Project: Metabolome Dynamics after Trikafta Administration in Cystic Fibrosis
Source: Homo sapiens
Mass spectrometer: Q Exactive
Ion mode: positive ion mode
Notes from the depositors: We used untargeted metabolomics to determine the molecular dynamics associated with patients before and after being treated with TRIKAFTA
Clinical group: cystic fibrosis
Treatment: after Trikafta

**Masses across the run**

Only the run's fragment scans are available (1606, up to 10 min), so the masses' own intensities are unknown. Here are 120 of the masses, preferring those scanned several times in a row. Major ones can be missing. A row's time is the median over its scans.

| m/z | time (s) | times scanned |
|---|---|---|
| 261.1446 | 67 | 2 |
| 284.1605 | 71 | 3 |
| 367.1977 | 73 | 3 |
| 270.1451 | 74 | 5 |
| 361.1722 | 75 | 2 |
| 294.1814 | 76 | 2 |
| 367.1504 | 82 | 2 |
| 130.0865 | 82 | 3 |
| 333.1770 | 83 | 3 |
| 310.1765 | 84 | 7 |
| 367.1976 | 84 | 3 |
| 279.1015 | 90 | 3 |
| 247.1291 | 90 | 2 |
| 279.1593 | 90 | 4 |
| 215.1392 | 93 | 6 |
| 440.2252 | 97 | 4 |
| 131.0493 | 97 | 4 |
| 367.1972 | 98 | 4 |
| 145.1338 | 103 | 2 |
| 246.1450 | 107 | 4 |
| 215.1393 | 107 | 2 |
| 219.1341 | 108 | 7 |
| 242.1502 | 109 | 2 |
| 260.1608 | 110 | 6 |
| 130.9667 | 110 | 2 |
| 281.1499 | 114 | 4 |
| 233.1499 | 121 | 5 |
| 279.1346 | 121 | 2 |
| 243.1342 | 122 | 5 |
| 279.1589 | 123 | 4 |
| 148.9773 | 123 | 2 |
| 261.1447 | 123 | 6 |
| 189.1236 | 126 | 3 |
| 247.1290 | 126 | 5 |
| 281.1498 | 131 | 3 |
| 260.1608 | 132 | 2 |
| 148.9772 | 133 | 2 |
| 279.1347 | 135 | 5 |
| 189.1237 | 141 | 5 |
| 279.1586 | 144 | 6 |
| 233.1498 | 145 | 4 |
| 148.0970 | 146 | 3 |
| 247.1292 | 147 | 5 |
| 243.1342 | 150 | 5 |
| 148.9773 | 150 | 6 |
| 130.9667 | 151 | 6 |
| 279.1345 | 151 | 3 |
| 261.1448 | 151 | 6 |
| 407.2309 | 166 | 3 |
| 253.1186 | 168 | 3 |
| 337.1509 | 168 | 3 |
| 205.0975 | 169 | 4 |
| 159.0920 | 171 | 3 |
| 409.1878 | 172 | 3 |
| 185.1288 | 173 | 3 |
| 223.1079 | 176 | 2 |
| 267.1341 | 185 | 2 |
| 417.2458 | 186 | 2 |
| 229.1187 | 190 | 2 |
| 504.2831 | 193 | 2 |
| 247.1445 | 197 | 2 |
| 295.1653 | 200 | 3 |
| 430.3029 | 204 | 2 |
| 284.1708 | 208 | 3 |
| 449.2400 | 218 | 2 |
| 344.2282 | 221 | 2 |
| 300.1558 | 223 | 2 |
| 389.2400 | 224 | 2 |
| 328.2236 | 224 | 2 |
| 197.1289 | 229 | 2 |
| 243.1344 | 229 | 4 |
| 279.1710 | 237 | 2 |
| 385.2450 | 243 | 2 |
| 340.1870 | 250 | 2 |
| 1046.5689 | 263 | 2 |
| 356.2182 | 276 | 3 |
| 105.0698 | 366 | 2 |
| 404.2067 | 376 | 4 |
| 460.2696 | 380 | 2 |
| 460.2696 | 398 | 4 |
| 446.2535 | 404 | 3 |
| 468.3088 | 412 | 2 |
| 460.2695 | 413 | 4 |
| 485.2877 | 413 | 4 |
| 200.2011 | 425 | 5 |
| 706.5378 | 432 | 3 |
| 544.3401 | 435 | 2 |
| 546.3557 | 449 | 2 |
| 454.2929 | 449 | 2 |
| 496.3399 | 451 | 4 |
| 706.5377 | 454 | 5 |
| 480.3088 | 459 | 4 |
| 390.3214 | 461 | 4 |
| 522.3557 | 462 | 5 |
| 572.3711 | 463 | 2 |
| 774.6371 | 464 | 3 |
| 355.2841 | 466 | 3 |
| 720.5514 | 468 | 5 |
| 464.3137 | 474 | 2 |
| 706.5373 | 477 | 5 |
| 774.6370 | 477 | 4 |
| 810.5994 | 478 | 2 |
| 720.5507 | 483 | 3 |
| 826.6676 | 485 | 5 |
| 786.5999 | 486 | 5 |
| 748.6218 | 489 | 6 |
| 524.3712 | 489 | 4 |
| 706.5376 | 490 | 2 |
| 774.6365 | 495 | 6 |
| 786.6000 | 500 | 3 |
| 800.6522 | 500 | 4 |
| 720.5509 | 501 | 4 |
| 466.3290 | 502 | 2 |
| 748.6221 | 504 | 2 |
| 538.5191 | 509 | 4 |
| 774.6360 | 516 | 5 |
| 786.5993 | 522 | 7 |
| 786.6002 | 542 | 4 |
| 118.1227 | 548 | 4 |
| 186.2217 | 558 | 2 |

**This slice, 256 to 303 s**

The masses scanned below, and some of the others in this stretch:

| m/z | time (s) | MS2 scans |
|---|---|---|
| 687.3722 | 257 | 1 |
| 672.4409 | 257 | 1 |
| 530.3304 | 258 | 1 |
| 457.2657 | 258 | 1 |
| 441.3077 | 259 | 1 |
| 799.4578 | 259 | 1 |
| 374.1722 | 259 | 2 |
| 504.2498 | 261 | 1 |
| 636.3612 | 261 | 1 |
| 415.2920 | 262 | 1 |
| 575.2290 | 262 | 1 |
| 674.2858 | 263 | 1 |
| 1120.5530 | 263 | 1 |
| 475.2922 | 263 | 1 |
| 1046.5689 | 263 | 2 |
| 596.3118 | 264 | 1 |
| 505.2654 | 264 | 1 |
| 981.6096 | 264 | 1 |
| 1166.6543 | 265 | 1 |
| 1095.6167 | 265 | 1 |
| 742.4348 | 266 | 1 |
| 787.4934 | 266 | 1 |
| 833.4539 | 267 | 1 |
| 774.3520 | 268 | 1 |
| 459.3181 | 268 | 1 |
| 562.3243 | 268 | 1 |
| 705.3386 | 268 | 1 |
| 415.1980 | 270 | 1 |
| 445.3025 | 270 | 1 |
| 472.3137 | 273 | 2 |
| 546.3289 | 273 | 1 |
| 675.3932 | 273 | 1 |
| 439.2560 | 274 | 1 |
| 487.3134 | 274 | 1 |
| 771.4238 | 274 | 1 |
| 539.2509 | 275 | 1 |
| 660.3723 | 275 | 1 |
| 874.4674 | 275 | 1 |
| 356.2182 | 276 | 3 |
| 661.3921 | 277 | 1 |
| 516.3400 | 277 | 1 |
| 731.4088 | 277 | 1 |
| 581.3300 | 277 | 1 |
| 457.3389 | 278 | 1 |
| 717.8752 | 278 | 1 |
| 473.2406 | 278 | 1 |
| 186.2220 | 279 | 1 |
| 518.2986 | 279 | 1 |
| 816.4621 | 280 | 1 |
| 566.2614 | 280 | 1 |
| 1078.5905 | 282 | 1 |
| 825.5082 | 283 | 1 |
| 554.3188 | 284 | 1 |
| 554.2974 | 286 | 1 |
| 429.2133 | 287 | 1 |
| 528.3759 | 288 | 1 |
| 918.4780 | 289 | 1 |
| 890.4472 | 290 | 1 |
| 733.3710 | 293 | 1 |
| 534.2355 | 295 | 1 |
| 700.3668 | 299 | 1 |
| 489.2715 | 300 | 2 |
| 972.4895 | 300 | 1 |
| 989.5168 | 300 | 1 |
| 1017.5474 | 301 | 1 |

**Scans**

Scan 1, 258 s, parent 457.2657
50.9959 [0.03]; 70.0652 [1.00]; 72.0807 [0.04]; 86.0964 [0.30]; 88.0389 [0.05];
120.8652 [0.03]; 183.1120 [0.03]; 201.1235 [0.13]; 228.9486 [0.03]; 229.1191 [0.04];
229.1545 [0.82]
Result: Composition C21H37N4O7+; not identified further. Estimated probability 1.00. Class: Polypeptides.
Fragment ions:
  229.1545 = C11H21N2O3+
  229.1191 = C10H17N2O4+
  201.1235 = C9H17N2O3+
  88.0389 = C3H6NO2+
  86.0964 = C5H12N+
  72.0807 = C4H10N+
  70.0652 = C4H8N+

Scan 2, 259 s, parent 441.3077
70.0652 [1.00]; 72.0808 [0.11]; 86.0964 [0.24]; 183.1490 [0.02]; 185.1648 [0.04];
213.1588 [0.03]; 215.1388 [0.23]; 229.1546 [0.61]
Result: Ion C22H41N4O5+, likely [M+H]+ of C22H40N4O5; structure open. Estimated probability 0.99.
Chance of each structure for C22H40N4O5 [M+H]+:
  CCC(C)C(N)C(=O)NC(C(=O)N1CCCC1C(=O)NC(C(=O)O)C(C)CC)C(C)C (in silico), p=0.13
  other, p=0.87
Fragment ions:
  229.1546 = C11H21N2O3+
  215.1388 = C10H19N2O3+
  185.1648 = C10H21N2O+
  86.0964 = C5H12N+
  72.0808 = C4H10N+
  70.0652 = C4H8N+

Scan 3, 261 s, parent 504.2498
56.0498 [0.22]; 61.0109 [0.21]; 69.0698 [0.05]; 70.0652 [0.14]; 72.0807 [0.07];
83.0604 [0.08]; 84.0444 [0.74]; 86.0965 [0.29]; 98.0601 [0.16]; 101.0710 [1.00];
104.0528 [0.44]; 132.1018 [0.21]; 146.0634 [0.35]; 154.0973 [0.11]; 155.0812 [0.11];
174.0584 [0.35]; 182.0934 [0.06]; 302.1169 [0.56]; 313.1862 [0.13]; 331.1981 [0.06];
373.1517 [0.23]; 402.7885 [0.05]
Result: Ion C21H38N5O7S+, likely [M+H]+ of C21H37N5O7S; structure open. Estimated probability 0.99. Class: Carboxylic acids and derivatives.
Chance of each structure for C21H37N5O7S [M+H]+:
  CSCCC(NC(C)=O)C(=O)NC(CCC(N)=O)C(=O)NC(C)C(=O)NC(CC(C)C)C(=O)O (in silico), p=0.07
  CCC(C)C(NC(=O)C(C)NC(=O)C(CCC(N)=O)NC(=O)C(CCSC)NC(C)=O)C(=O)O (in silico), p=0.03
  other, p=0.90
Fragment ions:
  331.1981 = C14H27N4O5+ (loss of C7H11NO2S)
  313.1862 = C14H25N4O4+ (loss of C7H13NO3S)
  302.1169 = C12H20N3O4S+
  174.0584 = C7H12NO2S+
  155.0812 = C7H11N2O2+
  154.0973 = C7H12N3O+
  146.0634 = C6H12NOS+
  132.1018 = C6H14NO2+
  104.0528 = C4H10NS+
  101.0710 = C4H9N2O+
  98.0601 = C5H8NO+
  86.0965 = C5H12N+
  84.0444 = C4H6NO+
  83.0604 = C4H7N2+
  72.0807 = C4H10N+
  70.0652 = C4H8N+
  69.0698 = C5H9+
  61.0109 = C2H5S+
  56.0498 = C3H6N+

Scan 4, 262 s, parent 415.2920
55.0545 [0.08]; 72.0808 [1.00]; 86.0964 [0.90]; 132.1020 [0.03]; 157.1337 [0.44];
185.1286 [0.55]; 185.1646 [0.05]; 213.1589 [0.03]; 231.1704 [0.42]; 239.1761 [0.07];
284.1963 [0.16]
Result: Ion C20H39N4O5+, likely [M+H]+ of C20H38N4O5; structure open. Estimated probability 1.00. Class: Polypeptides.
Chance of each structure for C20H38N4O5 [M+H]+:
  CCC(C)C(NC(=O)C(NC(=O)C(NC(=O)C(C)N)C(C)CC)C(C)C)C(=O)O (in silico), p=0.07
  CCC(C)C(NC(=O)C(C)N)C(=O)NC(C(=O)NC(CC(C)C)C(=O)O)C(C)C (in silico), p=0.03
  other, p=0.90
Fragment ions:
  284.1963 = C14H26N3O3+ (loss of C6H13NO2)
  239.1761 = C13H23N2O2+ (loss of C7H16N2O3)
  231.1704 = C11H23N2O3+ (loss of C9H16N2O2)
  185.1646 = C10H21N2O+
  185.1286 = C9H17N2O2+
  157.1337 = C8H17N2O+
  86.0964 = C5H12N+
  72.0808 = C4H10N+
  55.0545 = C4H7+

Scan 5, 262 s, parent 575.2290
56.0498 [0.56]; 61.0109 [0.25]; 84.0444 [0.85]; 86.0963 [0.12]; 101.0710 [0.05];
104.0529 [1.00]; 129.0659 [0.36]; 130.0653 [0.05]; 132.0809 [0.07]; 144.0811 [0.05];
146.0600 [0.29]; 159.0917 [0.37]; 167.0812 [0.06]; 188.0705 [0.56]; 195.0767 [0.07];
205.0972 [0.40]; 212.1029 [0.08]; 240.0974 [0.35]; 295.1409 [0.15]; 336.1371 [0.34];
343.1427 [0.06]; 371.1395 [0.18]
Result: Ion C26H35N6O7S+, likely [M+H]+ of C26H34N6O7S; structure open. Estimated probability 1.00. Class: Polypeptides.
Chance of each structure for C26H34N6O7S [M+H]+:
  CSCCC(NC(=O)C(CCC(N)=O)NC(=O)C1CCC(=O)N1)C(=O)NC(Cc1c[nH]c2ccccc12)C(=O)O (in silico), p=0.23
  other, p=0.77
Fragment ions:
  295.1409 = C13H19N4O4+
  240.0974 = C10H14N3O4+
  212.1029 = C9H14N3O3+
  205.0972 = C11H13N2O2+
  195.0767 = C9H11N2O3+
  188.0705 = C11H10NO2+
  167.0812 = C8H11N2O2+
  159.0917 = C10H11N2+
  146.0600 = C9H8NO+
  144.0811 = C10H10N+
  132.0809 = C9H10N+
  130.0653 = C9H8N+
  129.0659 = C5H9N2O2+
  104.0529 = C4H10NS+
  101.0710 = C4H9N2O+
  86.0963 = C5H12N+
  84.0444 = C4H6NO+
  61.0109 = C2H5S+
  56.0498 = C3H6N+

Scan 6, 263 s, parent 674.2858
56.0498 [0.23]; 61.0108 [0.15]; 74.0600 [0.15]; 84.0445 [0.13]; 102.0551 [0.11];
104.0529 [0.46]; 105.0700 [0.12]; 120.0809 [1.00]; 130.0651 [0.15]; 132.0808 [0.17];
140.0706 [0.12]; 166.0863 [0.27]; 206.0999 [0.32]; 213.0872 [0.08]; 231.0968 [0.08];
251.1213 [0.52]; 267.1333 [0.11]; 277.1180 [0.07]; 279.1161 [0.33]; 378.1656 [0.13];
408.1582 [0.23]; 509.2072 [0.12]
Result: Ion C32H44N5O9S+, likely [M+H]+ of C32H43N5O9S; structure open. Estimated probability 0.98. Class: Carboxylic acids and derivatives.
Chance of each structure for C32H43N5O9S [M+H]+:
  CSCCC(N)C(=O)NC(Cc1ccccc1)C(=O)NC(CCC(=O)O)C(=O)NC(C(=O)NC(Cc1ccccc1)C(=O)O)C(C)O (in silico), p=0.21
  other, p=0.79
Fragment ions:
  408.1582 = C19H26N3O5S+
  277.1180 = C14H17N2O4+
  267.1333 = C13H19N2O4+
  251.1213 = C13H19N2OS+
  231.0968 = C9H15N2O5+
  213.0872 = C9H13N2O4+
  206.0999 = C12H16NS+
  166.0863 = C9H12NO2+
  140.0706 = C7H10NO2+
  132.0808 = C9H10N+
  130.0651 = C9H8N+
  120.0809 = C8H10N+
  105.0700 = C8H9+
  104.0529 = C4H10NS+
  102.0551 = C4H8NO2+
  84.0445 = C4H6NO+
  74.0600 = C3H8NO+
  61.0108 = C2H5S+
  56.0498 = C3H6N+

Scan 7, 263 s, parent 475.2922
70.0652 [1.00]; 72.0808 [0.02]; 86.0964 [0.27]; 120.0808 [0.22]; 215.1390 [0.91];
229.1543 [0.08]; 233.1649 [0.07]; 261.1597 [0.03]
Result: Composition C25H39N4O5+; not identified further. Estimated probability 0.98. Class: Polypeptides.
Fragment ions:
  233.1649 = C14H21N2O+
  229.1543 = C11H21N2O3+
  215.1390 = C10H19N2O3+
  120.0808 = C8H10N+
  86.0964 = C5H12N+
  70.0652 = C4H8N+

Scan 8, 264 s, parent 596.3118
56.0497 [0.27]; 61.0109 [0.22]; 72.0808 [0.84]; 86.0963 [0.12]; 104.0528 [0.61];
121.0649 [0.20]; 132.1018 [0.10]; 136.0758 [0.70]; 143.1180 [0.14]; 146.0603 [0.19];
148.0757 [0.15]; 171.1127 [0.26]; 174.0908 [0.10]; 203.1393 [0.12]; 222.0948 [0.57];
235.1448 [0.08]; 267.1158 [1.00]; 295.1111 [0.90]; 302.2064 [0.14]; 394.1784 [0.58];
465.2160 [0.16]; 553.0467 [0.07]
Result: Ion C28H46N5O7S+, likely [M+H]+ of C28H45N5O7S; structure open. Estimated probability 0.99. Class: Carboxylic acids and derivatives.
Fragment ions:
  465.2160 = C22H33N4O5S+ (loss of C6H13NO2)
  394.1784 = C19H28N3O4S+
  235.1448 = C13H19N2O2+
  222.0948 = C12H16NOS+
  203.1393 = C9H19N2O3+
  174.0908 = C11H12NO+
  171.1127 = C8H15N2O2+
  148.0757 = C9H10NO+
  146.0603 = C9H8NO+
  143.1180 = C7H15N2O+
  136.0758 = C8H10NO+
  132.1018 = C6H14NO2+
  121.0649 = C8H9O+
  104.0528 = C4H10NS+
  86.0963 = C5H12N+
  72.0808 = C4H10N+
  61.0109 = C2H5S+
  56.0497 = C3H6N+

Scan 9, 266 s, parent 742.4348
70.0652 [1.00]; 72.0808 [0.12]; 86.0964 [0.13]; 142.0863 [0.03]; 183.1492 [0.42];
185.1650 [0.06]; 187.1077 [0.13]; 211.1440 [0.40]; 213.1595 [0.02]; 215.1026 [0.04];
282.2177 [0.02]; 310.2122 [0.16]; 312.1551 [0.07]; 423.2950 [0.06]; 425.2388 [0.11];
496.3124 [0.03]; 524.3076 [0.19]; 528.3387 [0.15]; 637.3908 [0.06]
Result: Ion C34H60N7O11+, likely [M+H]+ of C34H59N7O11; structure open. Estimated probability 0.98. Class: Carboxylic acids and derivatives.
Fragment ions:
  637.3908 = C31H53N6O8+ (loss of C3H7NO3)
  312.1551 = C14H22N3O5+
  310.2122 = C16H28N3O3+
  215.1026 = C9H15N2O4+
  211.1440 = C11H19N2O2+
  187.1077 = C8H15N2O3+
  185.1650 = C10H21N2O+
  183.1492 = C10H19N2O+
  86.0964 = C5H12N+
  72.0808 = C4H10N+
  70.0652 = C4H8N+

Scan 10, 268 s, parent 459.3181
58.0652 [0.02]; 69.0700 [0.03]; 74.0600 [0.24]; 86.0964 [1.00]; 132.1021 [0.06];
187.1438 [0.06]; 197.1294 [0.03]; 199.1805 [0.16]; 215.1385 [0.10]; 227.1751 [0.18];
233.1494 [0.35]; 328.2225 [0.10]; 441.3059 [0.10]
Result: Ion C22H43N4O6+, likely [M+H]+ of C22H42N4O6; structure open. Estimated probability 1.00. Class: Polypeptides.
Fragment ions:
  441.3059 = C22H41N4O5+ (loss of H2O)
  328.2225 = C16H30N3O4+ (loss of C6H13NO2)
  233.1494 = C10H21N2O4+
  227.1751 = C12H23N2O2+
  215.1385 = C10H19N2O3+
  199.1805 = C11H23N2O+
  187.1438 = C9H19N2O2+
  132.1021 = C6H14NO2+
  86.0964 = C5H12N+
  74.0600 = C3H8NO+

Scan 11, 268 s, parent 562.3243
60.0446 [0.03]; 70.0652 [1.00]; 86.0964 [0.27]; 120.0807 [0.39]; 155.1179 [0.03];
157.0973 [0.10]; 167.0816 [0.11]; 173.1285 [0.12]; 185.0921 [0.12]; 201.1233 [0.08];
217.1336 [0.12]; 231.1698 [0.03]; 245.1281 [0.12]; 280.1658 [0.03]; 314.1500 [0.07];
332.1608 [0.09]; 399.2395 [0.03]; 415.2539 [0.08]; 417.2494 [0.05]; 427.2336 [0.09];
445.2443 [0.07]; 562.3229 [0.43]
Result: Ion C28H44N5O7+, likely [M+H]+ of C28H43N5O7; structure open. Estimated probability 0.99. Class: Polypeptides.
Chance of each structure for C28H43N5O7 [M+H]+:
  CCC(C)C(NC(=O)C(CO)NC(=O)C1CCCN1C(=O)C(N)Cc1ccccc1)C(=O)NC(C(=O)O)C(C)C (in silico), p=0.19
  other, p=0.81
Fragment ions:
  562.3229 = precursor
  445.2443 = C23H33N4O5+ (loss of C5H11NO2)
  427.2336 = C23H31N4O4+ (loss of C5H13NO3)
  417.2494 = C22H33N4O4+ (loss of C6H11NO3)
  415.2539 = C19H35N4O6+ (loss of C9H9NO)
  332.1608 = C17H22N3O4+
  314.1500 = C17H20N3O3+
  245.1281 = C14H17N2O2+
  217.1336 = C13H17N2O+
  201.1233 = C9H17N2O3+
  185.0921 = C8H13N2O3+
  173.1285 = C8H17N2O2+
  167.0816 = C8H11N2O2+
  157.0973 = C7H13N2O2+
  120.0807 = C8H10N+
  86.0964 = C5H12N+
  70.0652 = C4H8N+

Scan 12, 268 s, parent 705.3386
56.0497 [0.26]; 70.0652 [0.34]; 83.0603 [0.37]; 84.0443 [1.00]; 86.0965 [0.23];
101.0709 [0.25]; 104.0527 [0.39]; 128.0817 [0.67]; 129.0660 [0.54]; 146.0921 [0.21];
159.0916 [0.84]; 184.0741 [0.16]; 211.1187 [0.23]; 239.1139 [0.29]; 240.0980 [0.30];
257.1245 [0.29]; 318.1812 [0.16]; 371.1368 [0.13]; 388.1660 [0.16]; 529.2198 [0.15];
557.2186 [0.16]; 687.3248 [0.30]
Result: Ion C32H49N8O8S+, likely [M+H]+ of C32H48N8O8S; structure open. Estimated probability 0.93.
Chance of each structure for C32H48N8O8S [M+H]+:
  CCC(C)C(NC(=O)C(Cc1c[nH]c2ccccc12)NC(=O)C(CCSC)NC(=O)C(CCC(N)=O)NC(=O)C(N)CCC(N)=O)C(=O)O (in silico), p=0.08
  CSCCC(NC(=O)C(CCC(N)=O)NC(=O)C(N)CCC(N)=O)C(=O)NC(Cc1c[nH]c2ccccc12)C(=O)NC(CC(C)C)C(=O)O (in silico), p=0.04
  other, p=0.88
Fragment ions:
  529.2198 = C20H33N8O7S+ (loss of C12H16O)
  318.1812 = C17H24N3O3+
  257.1245 = C10H17N4O4+
  240.0980 = C10H14N3O4+
  239.1139 = C10H15N4O3+
  211.1187 = C9H15N4O2+
  159.0916 = C10H11N2+
  146.0921 = C5H12N3O2+
  129.0660 = C5H9N2O2+
  128.0817 = C5H10N3O+
  104.0527 = C4H10NS+
  101.0709 = C4H9N2O+
  86.0965 = C5H12N+
  84.0443 = C4H6NO+
  83.0603 = C4H7N2+
  70.0652 = C4H8N+
  56.0497 = C3H6N+

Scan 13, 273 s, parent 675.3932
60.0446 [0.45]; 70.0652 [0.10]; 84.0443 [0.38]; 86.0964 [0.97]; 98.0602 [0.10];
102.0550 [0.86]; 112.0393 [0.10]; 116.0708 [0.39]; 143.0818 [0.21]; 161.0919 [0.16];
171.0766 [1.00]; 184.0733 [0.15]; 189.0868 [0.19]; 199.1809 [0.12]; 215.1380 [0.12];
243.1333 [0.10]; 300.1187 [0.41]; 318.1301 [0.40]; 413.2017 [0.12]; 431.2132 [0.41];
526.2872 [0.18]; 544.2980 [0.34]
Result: Ion C30H55N6O11+, likely [M+H]+ of C30H54N6O11; structure open. Estimated probability 0.88. Class: Carboxylic acids and derivatives.
Fragment ions:
  544.2980 = C24H42N5O9+ (loss of C6H13NO2)
  526.2872 = C24H40N5O8+ (loss of C6H15NO3)
  431.2132 = C18H31N4O8+
  318.1301 = C12H20N3O7+
  300.1187 = C12H18N3O6+
  243.1333 = C11H19N2O4+
  199.1809 = C11H23N2O+
  189.0868 = C7H13N2O4+
  171.0766 = C7H11N2O3+
  161.0919 = C6H13N2O3+
  143.0818 = C6H11N2O2+
  116.0708 = C5H10NO2+
  112.0393 = C5H6NO2+
  102.0550 = C4H8NO2+
  98.0602 = C5H8NO+
  86.0964 = C5H12N+
  84.0443 = C4H6NO+
  70.0652 = C4H8N+
  60.0446 = C2H6NO+

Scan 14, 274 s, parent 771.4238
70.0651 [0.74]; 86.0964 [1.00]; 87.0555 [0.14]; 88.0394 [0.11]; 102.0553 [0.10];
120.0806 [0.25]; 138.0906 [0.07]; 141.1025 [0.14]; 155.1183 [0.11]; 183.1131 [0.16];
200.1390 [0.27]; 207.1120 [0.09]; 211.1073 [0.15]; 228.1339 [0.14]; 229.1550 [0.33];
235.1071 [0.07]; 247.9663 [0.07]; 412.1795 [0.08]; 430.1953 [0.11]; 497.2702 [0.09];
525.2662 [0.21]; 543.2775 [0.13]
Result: By mass alone: 155.1183 C8H15N2O+, 141.1025 C7H13N2O+, 120.0806 C8H10N+, 102.0553 C4H8NO2+, 88.0394 C3H6NO2+, 87.0555 C3H7N2O+, 86.0964 C5H12N+, 70.0651 C4H8N+. Often a marker: 120.0806 (phenylalanine immonium), 86.0964 (leucine or isoleucine immonium), 70.0651 (proline immonium); isomers are possible.

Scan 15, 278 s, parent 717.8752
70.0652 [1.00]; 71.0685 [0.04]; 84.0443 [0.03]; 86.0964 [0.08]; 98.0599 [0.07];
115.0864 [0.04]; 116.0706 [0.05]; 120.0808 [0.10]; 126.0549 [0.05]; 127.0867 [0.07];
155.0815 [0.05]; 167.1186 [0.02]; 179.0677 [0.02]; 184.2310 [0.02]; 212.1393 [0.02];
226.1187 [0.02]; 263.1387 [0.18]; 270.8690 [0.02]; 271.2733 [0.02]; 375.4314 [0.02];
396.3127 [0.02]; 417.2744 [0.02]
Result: By mass alone: 155.0815 C7H11N2O2+, 127.0867 C6H11N2O+, 120.0808 C8H10N+, 116.0706 C5H10NO2+, 98.0599 C5H8NO+, 86.0964 C5H12N+, 70.0652 C4H8N+. Often a marker: 70.0652 (proline immonium); isomers are possible.

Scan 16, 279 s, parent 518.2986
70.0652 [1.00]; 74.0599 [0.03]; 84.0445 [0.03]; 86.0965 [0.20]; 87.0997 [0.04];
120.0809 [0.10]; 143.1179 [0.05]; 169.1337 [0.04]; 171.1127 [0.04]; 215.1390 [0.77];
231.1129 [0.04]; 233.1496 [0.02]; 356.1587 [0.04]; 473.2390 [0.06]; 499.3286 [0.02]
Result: Ion formula probably C26H40N5O6+. Estimated probability 0.65.
Fragment ions:
  473.2390 = C24H33N4O6+ (loss of C2H7N)
  231.1129 = C13H15N2O2+
  215.1390 = C10H19N2O3+
  171.1127 = C8H15N2O2+
  169.1337 = C9H17N2O+
  143.1179 = C7H15N2O+
  120.0809 = C8H10N+
  86.0965 = C5H12N+
  70.0652 = C4H8N+

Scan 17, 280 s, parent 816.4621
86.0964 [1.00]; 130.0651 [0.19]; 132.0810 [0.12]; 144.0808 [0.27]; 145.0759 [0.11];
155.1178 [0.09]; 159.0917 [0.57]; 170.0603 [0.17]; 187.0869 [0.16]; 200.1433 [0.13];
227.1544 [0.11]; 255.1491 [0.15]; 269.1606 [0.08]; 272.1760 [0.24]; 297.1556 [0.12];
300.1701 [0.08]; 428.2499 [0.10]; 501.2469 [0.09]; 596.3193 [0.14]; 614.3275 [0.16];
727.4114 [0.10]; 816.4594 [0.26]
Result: Ion C39H62N9O10+, likely [M+H]+ of C39H61N9O10; structure open. Estimated probability 0.75. Class: Polypeptides.
Fragment ions:
  816.4594 = precursor
  727.4114 = C36H55N8O8+ (loss of C3H7NO2)
  300.1701 = C17H22N3O2+
  272.1760 = C16H22N3O+
  255.1491 = C16H19N2O+
  227.1544 = C15H19N2+
  200.1433 = C14H18N+
  187.0869 = C11H11N2O+
  170.0603 = C11H8NO+
  159.0917 = C10H11N2+
  155.1178 = C8H15N2O+
  145.0759 = C9H9N2+
  144.0808 = C10H10N+
  132.0810 = C9H10N+
  130.0651 = C9H8N+
  86.0964 = C5H12N+

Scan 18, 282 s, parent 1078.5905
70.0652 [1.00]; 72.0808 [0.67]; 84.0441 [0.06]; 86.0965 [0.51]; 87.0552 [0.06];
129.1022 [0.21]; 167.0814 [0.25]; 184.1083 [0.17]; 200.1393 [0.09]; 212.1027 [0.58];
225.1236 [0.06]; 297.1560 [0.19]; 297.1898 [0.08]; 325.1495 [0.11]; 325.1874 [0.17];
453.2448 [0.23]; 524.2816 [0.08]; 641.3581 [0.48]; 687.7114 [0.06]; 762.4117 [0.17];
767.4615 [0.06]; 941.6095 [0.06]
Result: Ion C48H80N13O15+, likely [M+H]+ of C48H79N13O15; structure open. Estimated probability 0.83. Class: Polypeptides.
Fragment ions:
  225.1236 = C11H17N2O3+
  212.1027 = C9H14N3O3+
  200.1393 = C9H18N3O2+
  184.1083 = C8H14N3O2+
  167.0814 = C8H11N2O2+
  129.1022 = C6H13N2O+
  87.0552 = C3H7N2O+
  86.0965 = C5H12N+
  84.0441 = C4H6NO+
  72.0808 = C4H10N+
  70.0652 = C4H8N+

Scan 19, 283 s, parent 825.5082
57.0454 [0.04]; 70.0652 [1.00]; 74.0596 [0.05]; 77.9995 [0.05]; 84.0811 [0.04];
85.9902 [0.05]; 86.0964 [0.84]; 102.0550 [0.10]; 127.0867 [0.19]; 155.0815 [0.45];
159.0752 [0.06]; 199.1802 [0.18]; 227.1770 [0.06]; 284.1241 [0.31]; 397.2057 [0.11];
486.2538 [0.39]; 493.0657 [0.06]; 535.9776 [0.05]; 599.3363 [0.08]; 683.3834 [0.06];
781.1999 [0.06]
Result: Ion formula probably C39H69N8O11+. Estimated probability 0.77.
Fragment ions:
  683.3834 = C33H55N4O11+ (loss of C6H14N4)
  599.3363 = C22H47N8O11+
  284.1241 = C12H18N3O5+
  199.1802 = C11H23N2O+
  155.0815 = C7H11N2O2+
  127.0867 = C6H11N2O+
  102.0550 = C4H8NO2+
  86.0964 = C5H12N+
  84.0811 = C5H10N+
  74.0596 = C3H8NO+
  70.0652 = C4H8N+
  57.0454 = C2H5N2+

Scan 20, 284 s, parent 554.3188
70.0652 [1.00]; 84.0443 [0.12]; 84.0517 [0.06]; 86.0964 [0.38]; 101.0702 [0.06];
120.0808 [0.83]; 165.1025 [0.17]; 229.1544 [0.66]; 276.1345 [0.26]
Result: By mass alone: 165.1025 C9H13N2O+, 120.0808 C8H10N+, 101.0702 C4H9N2O+, 86.0964 C5H12N+, 84.0443 C4H6NO+, 70.0652 C4H8N+. Often a marker: 120.0808 (phenylalanine immonium), 86.0964 (leucine or isoleucine immonium), 70.0652 (proline immonium); isomers are possible. Formula candidates: C26H44N5O8+, score 0.16.

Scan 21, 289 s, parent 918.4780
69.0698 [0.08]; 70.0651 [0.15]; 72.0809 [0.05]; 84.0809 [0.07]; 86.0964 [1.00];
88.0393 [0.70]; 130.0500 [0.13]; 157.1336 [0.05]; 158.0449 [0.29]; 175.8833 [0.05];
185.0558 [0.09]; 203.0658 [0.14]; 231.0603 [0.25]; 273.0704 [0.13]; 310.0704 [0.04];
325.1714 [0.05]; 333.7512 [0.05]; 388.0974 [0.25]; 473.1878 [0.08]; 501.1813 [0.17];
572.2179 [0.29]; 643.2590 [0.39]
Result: Ion formula probably C39H68N9O16+. Estimated probability 0.59.
Fragment ions:
  231.0603 = C8H11N2O6+
  203.0658 = C7H11N2O5+
  185.0558 = C7H9N2O4+
  158.0449 = C6H8NO4+
  157.1336 = C8H17N2O+
  130.0500 = C5H8NO3+
  88.0393 = C3H6NO2+
  86.0964 = C5H12N+
  84.0809 = C5H10N+
  72.0809 = C4H10N+
  70.0651 = C4H8N+
  69.0698 = C5H9+

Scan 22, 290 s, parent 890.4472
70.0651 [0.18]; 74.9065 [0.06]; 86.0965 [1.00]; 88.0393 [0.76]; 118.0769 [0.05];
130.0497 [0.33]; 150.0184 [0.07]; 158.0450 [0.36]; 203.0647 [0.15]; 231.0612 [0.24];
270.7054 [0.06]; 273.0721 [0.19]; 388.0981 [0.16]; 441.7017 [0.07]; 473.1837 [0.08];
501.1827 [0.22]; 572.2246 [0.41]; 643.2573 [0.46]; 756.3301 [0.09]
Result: Ion formula probably C37H64N9O16+. Estimated probability 0.69.
Fragment ions:
  756.3301 = C33H50N5O15+ (loss of C4H14N4O)
  231.0612 = C8H11N2O6+
  203.0647 = C5H9N5O4+•
  158.0450 = C6H8NO4+
  150.0184 = C7H4NO3+
  130.0497 = C5H8NO3+
  88.0393 = C3H6NO2+
  86.0965 = C5H12N+
  70.0651 = C4H8N+

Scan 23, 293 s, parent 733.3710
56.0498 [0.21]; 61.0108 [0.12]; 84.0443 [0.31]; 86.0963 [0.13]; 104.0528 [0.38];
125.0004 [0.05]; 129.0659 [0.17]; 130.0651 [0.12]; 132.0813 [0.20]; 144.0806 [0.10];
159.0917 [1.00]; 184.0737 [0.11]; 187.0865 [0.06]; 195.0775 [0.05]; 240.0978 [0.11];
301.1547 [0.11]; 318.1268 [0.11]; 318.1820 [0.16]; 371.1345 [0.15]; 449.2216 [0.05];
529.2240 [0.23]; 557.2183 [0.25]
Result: Ion formula probably C34H53N8O8S+. Estimated probability 0.75.
Fragment ions:
  318.1820 = C17H24N3O3+
  240.0978 = C10H14N3O4+
  187.0865 = C11H11N2O+
  159.0917 = C10H11N2+
  144.0806 = C10H10N+
  132.0813 = C9H10N+
  130.0651 = C9H8N+
  129.0659 = C5H9N2O2+
  104.0528 = C4H10NS+
  86.0963 = C5H12N+
  84.0443 = C4H6NO+
  61.0108 = C2H5S+
  56.0498 = C3H6N+

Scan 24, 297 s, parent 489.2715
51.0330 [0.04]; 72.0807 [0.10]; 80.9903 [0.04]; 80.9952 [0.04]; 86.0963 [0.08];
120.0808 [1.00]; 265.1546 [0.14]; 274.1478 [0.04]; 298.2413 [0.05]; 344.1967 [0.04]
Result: Ion C25H37N4O6+, likely [M+H]+ of C25H36N4O6; structure open. Estimated probability 0.86. Class: Polypeptides.
Chance of each structure for C25H36N4O6 [M+H]+:
  CCC(C)C(NC(=O)C1CCC(=O)N1)C(=O)NC(Cc1ccccc1)C(=O)NC(C(=O)O)C(C)C (in silico), p=0.10
  CC(C)CC(NC(=O)C1CCC(=O)N1)C(=O)NC(Cc1ccccc1)C(=O)NC(C(=O)O)C(C)C (in silico), p=0.06
  other, p=0.84
Fragment ions:
  344.1967 = C19H26N3O3+ (loss of C6H11NO3)
  265.1546 = C14H21N2O3+
  120.0808 = C8H10N+
  86.0963 = C5H12N+
  72.0807 = C4H10N+

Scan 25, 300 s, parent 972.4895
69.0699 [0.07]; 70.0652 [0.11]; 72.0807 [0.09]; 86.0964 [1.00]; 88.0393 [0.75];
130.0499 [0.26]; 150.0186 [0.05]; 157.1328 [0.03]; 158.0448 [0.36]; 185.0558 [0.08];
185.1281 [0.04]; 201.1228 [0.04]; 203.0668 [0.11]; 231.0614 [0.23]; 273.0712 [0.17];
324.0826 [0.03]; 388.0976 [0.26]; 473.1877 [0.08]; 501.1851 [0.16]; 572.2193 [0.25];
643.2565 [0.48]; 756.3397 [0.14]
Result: By mass alone: 130.0499 C5H8NO3+, 88.0393 C3H6NO2+, 86.0964 C5H12N+, 72.0807 C4H10N+, 70.0652 C4H8N+, 69.0699 C5H9+. Often a marker: 86.0964 (leucine or isoleucine immonium); isomers are possible.

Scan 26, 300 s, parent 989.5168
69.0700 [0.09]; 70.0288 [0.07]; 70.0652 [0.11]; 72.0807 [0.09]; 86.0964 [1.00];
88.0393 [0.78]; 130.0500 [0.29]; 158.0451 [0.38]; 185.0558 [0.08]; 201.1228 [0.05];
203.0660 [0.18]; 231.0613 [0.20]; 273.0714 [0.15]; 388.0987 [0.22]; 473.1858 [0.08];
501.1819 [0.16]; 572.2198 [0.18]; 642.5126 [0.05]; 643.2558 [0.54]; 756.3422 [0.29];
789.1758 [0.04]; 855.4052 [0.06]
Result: By mass alone: 130.0500 C5H8NO3+, 88.0393 C3H6NO2+, 86.0964 C5H12N+, 72.0807 C4H10N+, 70.0652 C4H8N+, 70.0288 C3H4NO+, 69.0700 C5H9+. Often a marker: 86.0964 (leucine or isoleucine immonium); isomers are possible.

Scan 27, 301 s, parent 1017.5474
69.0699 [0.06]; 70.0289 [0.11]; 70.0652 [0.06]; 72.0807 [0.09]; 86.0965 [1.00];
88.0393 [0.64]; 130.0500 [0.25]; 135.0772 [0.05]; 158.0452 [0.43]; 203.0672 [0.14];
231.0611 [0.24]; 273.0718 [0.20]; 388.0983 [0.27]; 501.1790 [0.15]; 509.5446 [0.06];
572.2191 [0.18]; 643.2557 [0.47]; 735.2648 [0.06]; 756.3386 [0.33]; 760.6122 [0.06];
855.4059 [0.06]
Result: By mass alone: 130.0500 C5H8NO3+, 88.0393 C3H6NO2+, 86.0965 C5H12N+, 72.0807 C4H10N+, 70.0652 C4H8N+, 70.0289 C3H4NO+, 69.0699 C5H9+. Often a marker: 86.0965 (leucine or isoleucine immonium); isomers are possible.

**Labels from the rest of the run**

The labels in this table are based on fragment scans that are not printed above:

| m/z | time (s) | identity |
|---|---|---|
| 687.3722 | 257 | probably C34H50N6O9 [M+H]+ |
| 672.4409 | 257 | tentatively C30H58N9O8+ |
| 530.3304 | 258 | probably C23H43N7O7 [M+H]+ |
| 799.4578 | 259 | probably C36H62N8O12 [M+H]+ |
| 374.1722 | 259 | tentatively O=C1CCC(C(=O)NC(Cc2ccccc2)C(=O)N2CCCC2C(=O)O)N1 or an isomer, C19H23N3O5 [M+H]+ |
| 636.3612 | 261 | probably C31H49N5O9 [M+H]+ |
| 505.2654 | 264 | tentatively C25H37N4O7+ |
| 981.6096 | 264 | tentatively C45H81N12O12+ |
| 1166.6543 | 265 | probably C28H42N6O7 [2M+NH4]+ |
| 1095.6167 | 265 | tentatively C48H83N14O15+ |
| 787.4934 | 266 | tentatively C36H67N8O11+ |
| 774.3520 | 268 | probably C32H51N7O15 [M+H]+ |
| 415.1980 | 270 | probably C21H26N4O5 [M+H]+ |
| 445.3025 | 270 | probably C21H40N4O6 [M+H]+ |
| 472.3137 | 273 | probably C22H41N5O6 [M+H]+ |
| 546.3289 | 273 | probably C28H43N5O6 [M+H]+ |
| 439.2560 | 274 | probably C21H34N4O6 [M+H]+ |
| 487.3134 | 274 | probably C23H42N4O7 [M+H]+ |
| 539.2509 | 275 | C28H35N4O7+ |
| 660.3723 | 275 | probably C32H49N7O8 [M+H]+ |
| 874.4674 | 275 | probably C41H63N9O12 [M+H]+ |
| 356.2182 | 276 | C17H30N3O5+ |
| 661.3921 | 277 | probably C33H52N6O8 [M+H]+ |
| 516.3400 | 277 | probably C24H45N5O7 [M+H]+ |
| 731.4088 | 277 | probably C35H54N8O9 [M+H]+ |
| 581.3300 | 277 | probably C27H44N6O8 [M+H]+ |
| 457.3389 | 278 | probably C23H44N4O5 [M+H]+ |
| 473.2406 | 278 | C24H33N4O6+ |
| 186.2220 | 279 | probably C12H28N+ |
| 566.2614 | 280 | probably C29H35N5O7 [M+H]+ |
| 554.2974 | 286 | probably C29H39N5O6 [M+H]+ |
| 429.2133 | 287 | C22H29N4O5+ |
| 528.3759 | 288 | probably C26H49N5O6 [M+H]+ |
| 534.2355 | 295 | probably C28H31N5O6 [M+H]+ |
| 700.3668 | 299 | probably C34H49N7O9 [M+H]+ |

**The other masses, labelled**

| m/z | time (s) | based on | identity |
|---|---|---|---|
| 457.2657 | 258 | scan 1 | C21H37N4O7+ |
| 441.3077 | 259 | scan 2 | probably C22H40N4O5 [M+H]+ |
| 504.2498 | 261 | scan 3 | probably C21H37N5O7S [M+H]+ |
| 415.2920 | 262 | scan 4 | probably C20H38N4O5 [M+H]+ |
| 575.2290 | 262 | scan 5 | probably C26H34N6O7S [M+H]+ |
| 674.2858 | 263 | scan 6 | probably C32H43N5O9S [M+H]+ |
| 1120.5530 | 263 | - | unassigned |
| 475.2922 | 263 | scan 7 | C25H39N4O5+ |
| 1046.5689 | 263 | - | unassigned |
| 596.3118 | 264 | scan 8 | probably C28H45N5O7S [M+H]+ |
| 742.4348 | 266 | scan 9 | probably C34H59N7O11 [M+H]+ |
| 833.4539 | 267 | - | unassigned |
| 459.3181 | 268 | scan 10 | probably C22H42N4O6 [M+H]+ |
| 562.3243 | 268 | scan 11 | probably C28H43N5O7 [M+H]+ |
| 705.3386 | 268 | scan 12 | probably C32H48N8O8S [M+H]+ |
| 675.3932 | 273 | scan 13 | probably C30H54N6O11 [M+H]+ |
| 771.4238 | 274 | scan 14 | unassigned |
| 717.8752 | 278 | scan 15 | unassigned |
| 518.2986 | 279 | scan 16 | tentatively C26H40N5O6+ |
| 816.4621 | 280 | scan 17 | probably C39H61N9O10 [M+H]+ |
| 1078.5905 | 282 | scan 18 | probably C48H79N13O15 [M+H]+ |
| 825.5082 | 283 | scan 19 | tentatively C39H69N8O11+ |
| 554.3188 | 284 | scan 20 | unassigned |
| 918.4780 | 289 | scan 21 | tentatively C39H68N9O16+ |
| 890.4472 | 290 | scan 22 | tentatively C37H64N9O16+ |
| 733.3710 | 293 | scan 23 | tentatively C34H53N8O8S+ |
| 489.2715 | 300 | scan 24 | probably C25H36N4O6 [M+H]+ |
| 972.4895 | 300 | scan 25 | unassigned |
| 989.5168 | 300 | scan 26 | unassigned |
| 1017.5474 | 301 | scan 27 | unassigned |